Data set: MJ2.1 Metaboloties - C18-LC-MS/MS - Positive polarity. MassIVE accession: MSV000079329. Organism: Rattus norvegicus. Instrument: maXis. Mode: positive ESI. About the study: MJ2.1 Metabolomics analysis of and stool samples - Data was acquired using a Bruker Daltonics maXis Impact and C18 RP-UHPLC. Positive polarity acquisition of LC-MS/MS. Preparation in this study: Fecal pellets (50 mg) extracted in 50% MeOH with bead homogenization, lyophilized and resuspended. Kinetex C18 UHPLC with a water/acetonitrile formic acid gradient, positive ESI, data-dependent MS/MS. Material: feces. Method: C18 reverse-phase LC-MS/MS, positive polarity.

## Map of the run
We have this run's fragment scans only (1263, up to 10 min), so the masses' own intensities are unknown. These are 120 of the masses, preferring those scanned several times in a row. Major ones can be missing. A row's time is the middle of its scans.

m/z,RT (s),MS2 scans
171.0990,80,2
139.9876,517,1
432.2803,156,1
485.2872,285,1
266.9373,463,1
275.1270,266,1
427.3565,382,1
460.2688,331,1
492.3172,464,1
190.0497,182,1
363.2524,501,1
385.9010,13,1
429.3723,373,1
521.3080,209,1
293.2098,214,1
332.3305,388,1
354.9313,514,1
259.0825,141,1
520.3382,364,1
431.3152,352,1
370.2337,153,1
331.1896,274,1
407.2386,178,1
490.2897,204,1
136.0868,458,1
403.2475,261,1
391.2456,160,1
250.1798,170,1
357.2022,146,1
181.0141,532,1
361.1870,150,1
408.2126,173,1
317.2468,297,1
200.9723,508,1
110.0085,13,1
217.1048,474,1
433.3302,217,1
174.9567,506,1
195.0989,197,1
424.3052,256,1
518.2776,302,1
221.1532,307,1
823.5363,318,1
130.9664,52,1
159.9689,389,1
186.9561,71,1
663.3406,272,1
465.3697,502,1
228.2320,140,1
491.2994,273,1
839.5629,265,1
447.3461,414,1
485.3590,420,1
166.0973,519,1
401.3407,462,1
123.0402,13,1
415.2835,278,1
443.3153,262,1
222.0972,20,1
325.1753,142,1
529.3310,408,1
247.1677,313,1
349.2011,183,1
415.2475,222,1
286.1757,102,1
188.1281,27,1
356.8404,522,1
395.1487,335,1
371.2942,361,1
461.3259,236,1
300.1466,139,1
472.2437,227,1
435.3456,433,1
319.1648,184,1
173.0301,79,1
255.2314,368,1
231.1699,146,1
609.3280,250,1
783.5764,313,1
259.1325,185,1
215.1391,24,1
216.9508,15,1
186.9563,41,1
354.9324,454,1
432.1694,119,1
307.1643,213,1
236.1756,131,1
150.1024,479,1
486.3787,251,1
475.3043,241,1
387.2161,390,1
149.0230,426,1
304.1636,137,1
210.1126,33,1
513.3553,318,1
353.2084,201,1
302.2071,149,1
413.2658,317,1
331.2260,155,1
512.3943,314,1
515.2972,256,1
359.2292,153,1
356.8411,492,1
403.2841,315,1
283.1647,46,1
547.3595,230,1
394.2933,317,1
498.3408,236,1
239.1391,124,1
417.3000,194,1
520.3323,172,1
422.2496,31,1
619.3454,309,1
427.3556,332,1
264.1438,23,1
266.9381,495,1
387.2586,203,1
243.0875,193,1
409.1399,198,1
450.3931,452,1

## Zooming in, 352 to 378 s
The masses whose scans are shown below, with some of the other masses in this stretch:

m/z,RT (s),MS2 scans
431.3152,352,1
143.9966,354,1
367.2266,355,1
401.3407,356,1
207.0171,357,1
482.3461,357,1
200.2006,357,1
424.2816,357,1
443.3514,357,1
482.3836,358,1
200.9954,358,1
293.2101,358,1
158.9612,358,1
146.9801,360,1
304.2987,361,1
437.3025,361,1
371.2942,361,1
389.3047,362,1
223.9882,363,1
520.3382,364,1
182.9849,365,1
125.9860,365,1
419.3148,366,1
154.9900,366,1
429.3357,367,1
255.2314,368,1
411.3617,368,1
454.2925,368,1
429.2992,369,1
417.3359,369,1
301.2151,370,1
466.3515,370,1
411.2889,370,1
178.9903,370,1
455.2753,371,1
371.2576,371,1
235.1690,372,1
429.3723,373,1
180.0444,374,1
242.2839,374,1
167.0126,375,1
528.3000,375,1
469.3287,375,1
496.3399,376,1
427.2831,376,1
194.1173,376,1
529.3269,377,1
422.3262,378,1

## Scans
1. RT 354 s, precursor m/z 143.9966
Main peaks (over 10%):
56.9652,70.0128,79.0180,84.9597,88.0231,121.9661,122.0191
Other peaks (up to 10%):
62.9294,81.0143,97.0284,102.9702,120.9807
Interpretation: Small ions: 97.0284 C5H5O2+, 79.0180 C5H3O+.

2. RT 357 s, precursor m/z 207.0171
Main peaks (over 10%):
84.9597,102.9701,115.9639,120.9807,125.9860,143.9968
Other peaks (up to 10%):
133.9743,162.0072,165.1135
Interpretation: Reads as inorganic or metal-containing ion.

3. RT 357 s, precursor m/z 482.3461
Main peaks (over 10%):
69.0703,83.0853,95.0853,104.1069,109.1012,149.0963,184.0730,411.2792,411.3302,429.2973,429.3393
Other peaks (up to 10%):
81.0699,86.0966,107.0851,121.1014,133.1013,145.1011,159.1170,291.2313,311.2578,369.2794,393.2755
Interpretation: Small ions: 159.1170 C12H15+, 149.0963 C10H13O+, 145.1011 C11H13+, 133.1013 C10H13+, 121.1014 C9H13+, 109.1012 C8H13+, 107.0851 C8H11+, 104.1069 C5H14NO+, 95.0853 C7H11+, 86.0966 C5H12N+, 83.0853 C6H11+, 81.0699 C6H9+, 69.0703 C5H9+.

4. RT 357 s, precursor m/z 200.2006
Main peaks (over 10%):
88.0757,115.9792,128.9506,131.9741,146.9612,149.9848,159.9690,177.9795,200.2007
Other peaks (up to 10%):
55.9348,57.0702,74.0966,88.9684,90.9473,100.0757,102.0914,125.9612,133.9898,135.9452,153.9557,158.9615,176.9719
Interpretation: Composition C12H26NO+; not identified further. A better scan would help confirm this. Much of the strong signal is not assigned to this ion.

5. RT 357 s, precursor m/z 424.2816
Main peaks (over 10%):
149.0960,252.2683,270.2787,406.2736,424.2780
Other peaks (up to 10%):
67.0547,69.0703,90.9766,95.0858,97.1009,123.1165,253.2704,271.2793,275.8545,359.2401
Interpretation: Ion C20H43NO6P+, likely [M+H]+ of C20H42NO6P; structure open. Likely class: Glycerophospholipids.
Assigned peaks: m/z 67.0547 C5H7+; m/z 69.0703 C5H9+; m/z 95.0858 C7H11+; m/z 97.1009 C7H13+; m/z 123.1165 C9H15+; m/z 149.0960 C10H13O+; m/z 252.2683 C17H34N+ (C3H9O6P lost); m/z 270.2787 C17H36NO+ (C3H7O5P lost); m/z 424.2780 precursor

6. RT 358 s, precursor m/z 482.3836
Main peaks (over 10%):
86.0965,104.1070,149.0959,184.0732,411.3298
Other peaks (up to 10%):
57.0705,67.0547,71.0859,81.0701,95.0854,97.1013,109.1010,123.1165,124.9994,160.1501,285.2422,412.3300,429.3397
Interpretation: Small ions: 149.0959 C10H13O+, 123.1165 C9H15+, 109.1010 C8H13+, 104.1070 C5H14NO+, 97.1013 C7H13+, 86.0965 C5H12N+, 81.0701 C6H9+.

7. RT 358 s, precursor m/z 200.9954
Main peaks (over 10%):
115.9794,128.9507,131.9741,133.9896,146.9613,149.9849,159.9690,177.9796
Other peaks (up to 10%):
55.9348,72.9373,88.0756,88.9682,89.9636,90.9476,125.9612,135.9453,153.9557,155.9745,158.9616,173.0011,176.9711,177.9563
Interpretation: Reads as inorganic or metal-containing ion.

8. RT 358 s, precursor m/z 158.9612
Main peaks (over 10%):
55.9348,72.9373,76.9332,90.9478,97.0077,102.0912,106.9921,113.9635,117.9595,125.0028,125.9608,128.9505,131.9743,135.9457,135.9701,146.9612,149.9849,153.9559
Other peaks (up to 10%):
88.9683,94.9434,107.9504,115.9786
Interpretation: Reads as inorganic or metal-containing ion.

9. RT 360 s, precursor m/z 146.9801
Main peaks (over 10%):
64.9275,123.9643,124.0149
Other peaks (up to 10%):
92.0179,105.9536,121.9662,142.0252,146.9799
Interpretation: Reads as inorganic or metal-containing ion. A better scan would help confirm this.

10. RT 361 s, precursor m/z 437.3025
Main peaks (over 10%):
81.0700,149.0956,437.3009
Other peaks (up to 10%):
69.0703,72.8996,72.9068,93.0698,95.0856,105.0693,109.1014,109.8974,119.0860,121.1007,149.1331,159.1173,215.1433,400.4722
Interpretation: Tentative composition C27H42NaO3+.
Structure candidates for C27H42O3 [M+Na]+, most likely first: 0.07 Delta4-dafachronate, CC(CCCC(C)C1CCC2C3CCC4=CC(=O)CCC4(C)C3CCC12C)C(=O)O; 0.04 delta7-Dafachronic acid, CC(CCCC(C)C1CCC2C3=CCC4CC(=O)CCC4(C)C3CCC21C)C(=O)O; 0.03 3beta-hydroxycholest-5-en-7-one-26-al, CC(C=O)CCCC(C)C1CCC2C3C(=O)C=C4CC(O)CCC4(C)C3CCC12C; 0.86 other
Assigned peaks: m/z 69.0703 C5H9+; m/z 81.0700 C6H9+; m/z 93.0698 C7H9+; m/z 95.0856 C7H11+; m/z 105.0693 C8H9+; m/z 109.1014 C8H13+; m/z 119.0860 C9H11+; m/z 121.1007 C9H13+; m/z 149.0956 C10H13O+; m/z 149.1331 C11H17+; m/z 159.1173 C12H15+; m/z 215.1433 C15H19O+; m/z 437.3009 precursor

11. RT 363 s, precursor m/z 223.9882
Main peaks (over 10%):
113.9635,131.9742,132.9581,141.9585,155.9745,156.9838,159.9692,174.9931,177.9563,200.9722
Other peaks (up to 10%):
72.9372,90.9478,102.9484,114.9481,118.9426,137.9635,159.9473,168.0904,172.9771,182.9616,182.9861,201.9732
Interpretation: Reads as inorganic or metal-containing ion.

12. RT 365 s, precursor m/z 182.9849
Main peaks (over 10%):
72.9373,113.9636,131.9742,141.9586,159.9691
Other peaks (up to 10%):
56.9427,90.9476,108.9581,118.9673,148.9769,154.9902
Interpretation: Reads as inorganic or metal-containing ion.

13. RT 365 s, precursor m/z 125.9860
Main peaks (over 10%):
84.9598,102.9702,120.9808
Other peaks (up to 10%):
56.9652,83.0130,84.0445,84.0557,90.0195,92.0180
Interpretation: Probably not a sample metabolite as such: calcium adduct ion, CaC3H4NO2+.

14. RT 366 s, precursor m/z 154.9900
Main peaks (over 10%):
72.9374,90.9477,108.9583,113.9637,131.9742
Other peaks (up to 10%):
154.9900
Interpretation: Reads as inorganic or metal-containing ion.

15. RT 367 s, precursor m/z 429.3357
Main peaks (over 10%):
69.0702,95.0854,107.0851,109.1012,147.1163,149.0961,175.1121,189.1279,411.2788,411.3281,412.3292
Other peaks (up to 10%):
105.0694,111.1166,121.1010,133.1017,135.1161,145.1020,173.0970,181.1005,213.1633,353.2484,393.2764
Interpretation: Small ions: 149.0961 C10H13O+, 147.1163 C11H15+, 133.1017 C10H13+, 121.1010 C9H13+, 111.1166 C8H15+, 109.1012 C8H13+, 107.0851 C8H11+, 105.0694 C8H9+, 95.0854 C7H11+, 69.0702 C5H9+.

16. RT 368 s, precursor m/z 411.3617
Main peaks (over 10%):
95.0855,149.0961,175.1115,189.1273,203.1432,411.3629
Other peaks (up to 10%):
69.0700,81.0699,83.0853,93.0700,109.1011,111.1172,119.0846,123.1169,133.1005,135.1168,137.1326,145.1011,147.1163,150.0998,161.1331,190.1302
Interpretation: Tentatively CC(C)=CCCC(C)CCCC(C)=CCCC1(C)CCc2cc(C)c(C)c(C)c2O1 or a related isomer (C29H46O, [M+H]+). Likely class: Prenol lipids.
Structure candidates, most likely first: 0.09 CC(C)=CCCC(C)CCCC(C)=CCCC1(C)CCc2cc(C)c(C)c(C)c2O1 as [M+H]+; 0.06 CC(C)=CCCC(C)CCCC(C)CCCC1(C)CCc2c(C)c(O)c(C)c(C)c2O1 as [M+H-H2O]+; 0.03 CC(C)=CCCC(C)CCCC(C)=CCCC1(C)CCc2c(C)cc(C)c(C)c2O1 as [M+H]+ (in silico); 0.82 other
Assigned peaks: m/z 69.0700 C5H9+; m/z 81.0699 C6H9+; m/z 95.0855 C7H11+; m/z 109.1011 C8H13+; m/z 149.0961 C10H13O+; m/z 175.1115 C12H15O+; m/z 189.1273 C13H17O+; m/z 203.1432 C14H19O+; m/z 411.3629 precursor

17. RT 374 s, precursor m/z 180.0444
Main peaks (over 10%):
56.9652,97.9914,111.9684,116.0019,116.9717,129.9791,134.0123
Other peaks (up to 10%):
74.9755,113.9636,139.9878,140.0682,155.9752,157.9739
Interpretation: Probably not a sample metabolite as such: calcium adduct ion, CaC6H10N3O+.

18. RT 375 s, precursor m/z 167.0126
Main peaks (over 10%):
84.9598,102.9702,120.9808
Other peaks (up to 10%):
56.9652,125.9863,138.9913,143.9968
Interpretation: Reads as inorganic or metal-containing ion.

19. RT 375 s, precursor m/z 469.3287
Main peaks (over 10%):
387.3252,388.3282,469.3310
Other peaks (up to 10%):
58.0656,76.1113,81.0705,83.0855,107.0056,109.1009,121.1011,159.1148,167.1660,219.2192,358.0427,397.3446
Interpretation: Tentative composition C28H46NaO4+.
Structure candidates for C28H46O4 [M+Na]+, most likely first: 0.08 CC(=O)OC1CCC2(C)C(C1)C(=O)OC1C2CCC2(C)C(C(C)CCCC(C)C)CCC12; 0.05 CCOC(=O)CCC(C)C1CCC2C3CCC4CC(OC(C)=O)CCC4(C)C3CCC12C; 0.87 other
Assigned peaks: m/z 81.0705 C6H9+; m/z 83.0855 C6H11+; m/z 109.1009 C8H13+; m/z 121.1011 C9H13+; m/z 387.3252 C26H43O2+ (C2H3NaO2 lost); m/z 397.3446 C26H46NaO+ (C2O3 lost); m/z 469.3310 precursor

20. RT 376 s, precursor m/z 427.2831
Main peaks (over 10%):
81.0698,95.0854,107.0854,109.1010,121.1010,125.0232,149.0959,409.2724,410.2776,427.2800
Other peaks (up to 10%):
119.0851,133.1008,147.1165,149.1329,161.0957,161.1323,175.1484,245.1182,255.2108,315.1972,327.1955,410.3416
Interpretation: Tentative composition C25H40NaO4+. Another ion of the same compound would help confirm this.
Assigned peaks: m/z 81.0698 C6H9+; m/z 95.0854 C7H11+; m/z 107.0854 C8H11+; m/z 109.1010 C8H13+; m/z 119.0851 C9H11+; m/z 121.1010 C9H13+; m/z 125.0232 C6H5O3+; m/z 133.1008 C10H13+; m/z 147.1165 C11H15+; m/z 149.0959 C10H13O+; m/z 149.1329 C11H17+; m/z 161.0957 C11H13O+; m/z 161.1323 C12H17+; m/z 175.1484 C13H19+; m/z 245.1182 C15H17O3+; m/z 255.2108 C19H27+ (C6H13NaO4 lost); m/z 409.2724 C25H38NaO3+ (H2O lost); m/z 427.2800 precursor

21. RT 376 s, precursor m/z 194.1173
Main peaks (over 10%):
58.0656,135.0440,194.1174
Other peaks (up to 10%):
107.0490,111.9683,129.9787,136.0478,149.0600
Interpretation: Tentatively (4-carboxyphenyl)methyl-trimethylazanium, C[N+](C)(C)Cc1ccc(C(=O)O)cc1 (C11H16NO2, [M]+).
Structure candidates for C11H16NO2 [M]+, most likely first: 0.58 (4-carboxyphenyl)methyl-trimethylazanium, C[N+](C)(C)Cc1ccc(C(=O)O)cc1; 0.06 (3-carboxyphenyl)methyl-trimethylazanium, C[N+](C)(C)Cc1cccc(C(=O)O)c1; 0.36 other
Assigned peaks: m/z 58.0656 C3H8N+ (C8H8O2 lost); m/z 107.0490 C7H7O+ (C4H9NO lost); m/z 135.0440 C8H7O2+ (C3H9N lost); m/z 149.0600 C9H9O2+ (C2H7N lost); m/z 194.1174 precursor

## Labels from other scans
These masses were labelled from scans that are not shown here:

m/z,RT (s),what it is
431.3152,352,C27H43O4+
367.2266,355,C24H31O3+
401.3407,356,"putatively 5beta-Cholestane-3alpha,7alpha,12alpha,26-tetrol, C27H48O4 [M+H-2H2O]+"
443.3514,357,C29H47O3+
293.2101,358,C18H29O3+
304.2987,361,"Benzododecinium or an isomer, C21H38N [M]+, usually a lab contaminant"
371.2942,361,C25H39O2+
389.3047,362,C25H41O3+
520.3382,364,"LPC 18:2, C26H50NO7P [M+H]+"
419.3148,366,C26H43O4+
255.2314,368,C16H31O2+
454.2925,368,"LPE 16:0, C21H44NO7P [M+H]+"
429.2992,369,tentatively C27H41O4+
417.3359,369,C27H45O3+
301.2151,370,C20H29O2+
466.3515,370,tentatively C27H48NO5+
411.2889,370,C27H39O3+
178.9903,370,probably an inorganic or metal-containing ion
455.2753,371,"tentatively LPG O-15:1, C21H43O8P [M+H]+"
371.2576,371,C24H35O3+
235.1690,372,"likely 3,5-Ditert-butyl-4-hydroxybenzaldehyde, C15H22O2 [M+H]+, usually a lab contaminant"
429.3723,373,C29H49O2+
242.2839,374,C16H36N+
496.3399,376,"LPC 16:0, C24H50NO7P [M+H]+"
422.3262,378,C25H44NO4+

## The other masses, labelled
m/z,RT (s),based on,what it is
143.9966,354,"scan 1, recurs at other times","unknown (perhaps background, or a peak's tail)"
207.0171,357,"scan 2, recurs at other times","probably an inorganic or metal-containing ion (perhaps background, or a peak's tail)"
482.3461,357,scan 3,unknown
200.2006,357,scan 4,probably C12H26NO+ (the spectrum may be mixed)
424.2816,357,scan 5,probably C20H42NO6P [M+H]+
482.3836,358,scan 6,unknown
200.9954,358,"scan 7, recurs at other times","probably an inorganic or metal-containing ion (perhaps background, or a peak's tail)"
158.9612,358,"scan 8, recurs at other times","probably an inorganic or metal-containing ion (perhaps background, or a peak's tail)"
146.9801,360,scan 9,probably an inorganic or metal-containing ion
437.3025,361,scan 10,tentatively C27H42NaO3+
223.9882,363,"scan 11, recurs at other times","probably an inorganic or metal-containing ion (perhaps background, or a peak's tail)"
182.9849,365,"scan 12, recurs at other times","probably an inorganic or metal-containing ion (perhaps background, or a peak's tail)"
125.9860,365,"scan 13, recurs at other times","probably a calcium adduct ion (perhaps background, or a peak's tail)"
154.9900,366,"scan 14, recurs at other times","probably an inorganic or metal-containing ion (perhaps background, or a peak's tail)"
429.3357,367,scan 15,unknown
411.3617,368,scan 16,"tentatively CC(C)=CCCC(C)CCCC(C)=CCCC1(C)CCc2cc(C)c(C)c(C)c2O1 or an isomer, C29H46O [M+H]+"
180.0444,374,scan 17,probably a calcium adduct ion
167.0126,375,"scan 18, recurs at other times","probably an inorganic or metal-containing ion (perhaps background, or a peak's tail)"
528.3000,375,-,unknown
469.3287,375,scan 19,tentatively C28H46NaO4+
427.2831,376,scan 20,tentatively C25H40NaO4+
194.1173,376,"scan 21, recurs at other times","tentatively (4-carboxyphenyl)methyl-trimethylazanium, C11H16NO2 [M]+, usually a lab contaminant (perhaps background, or a peak's tail)"
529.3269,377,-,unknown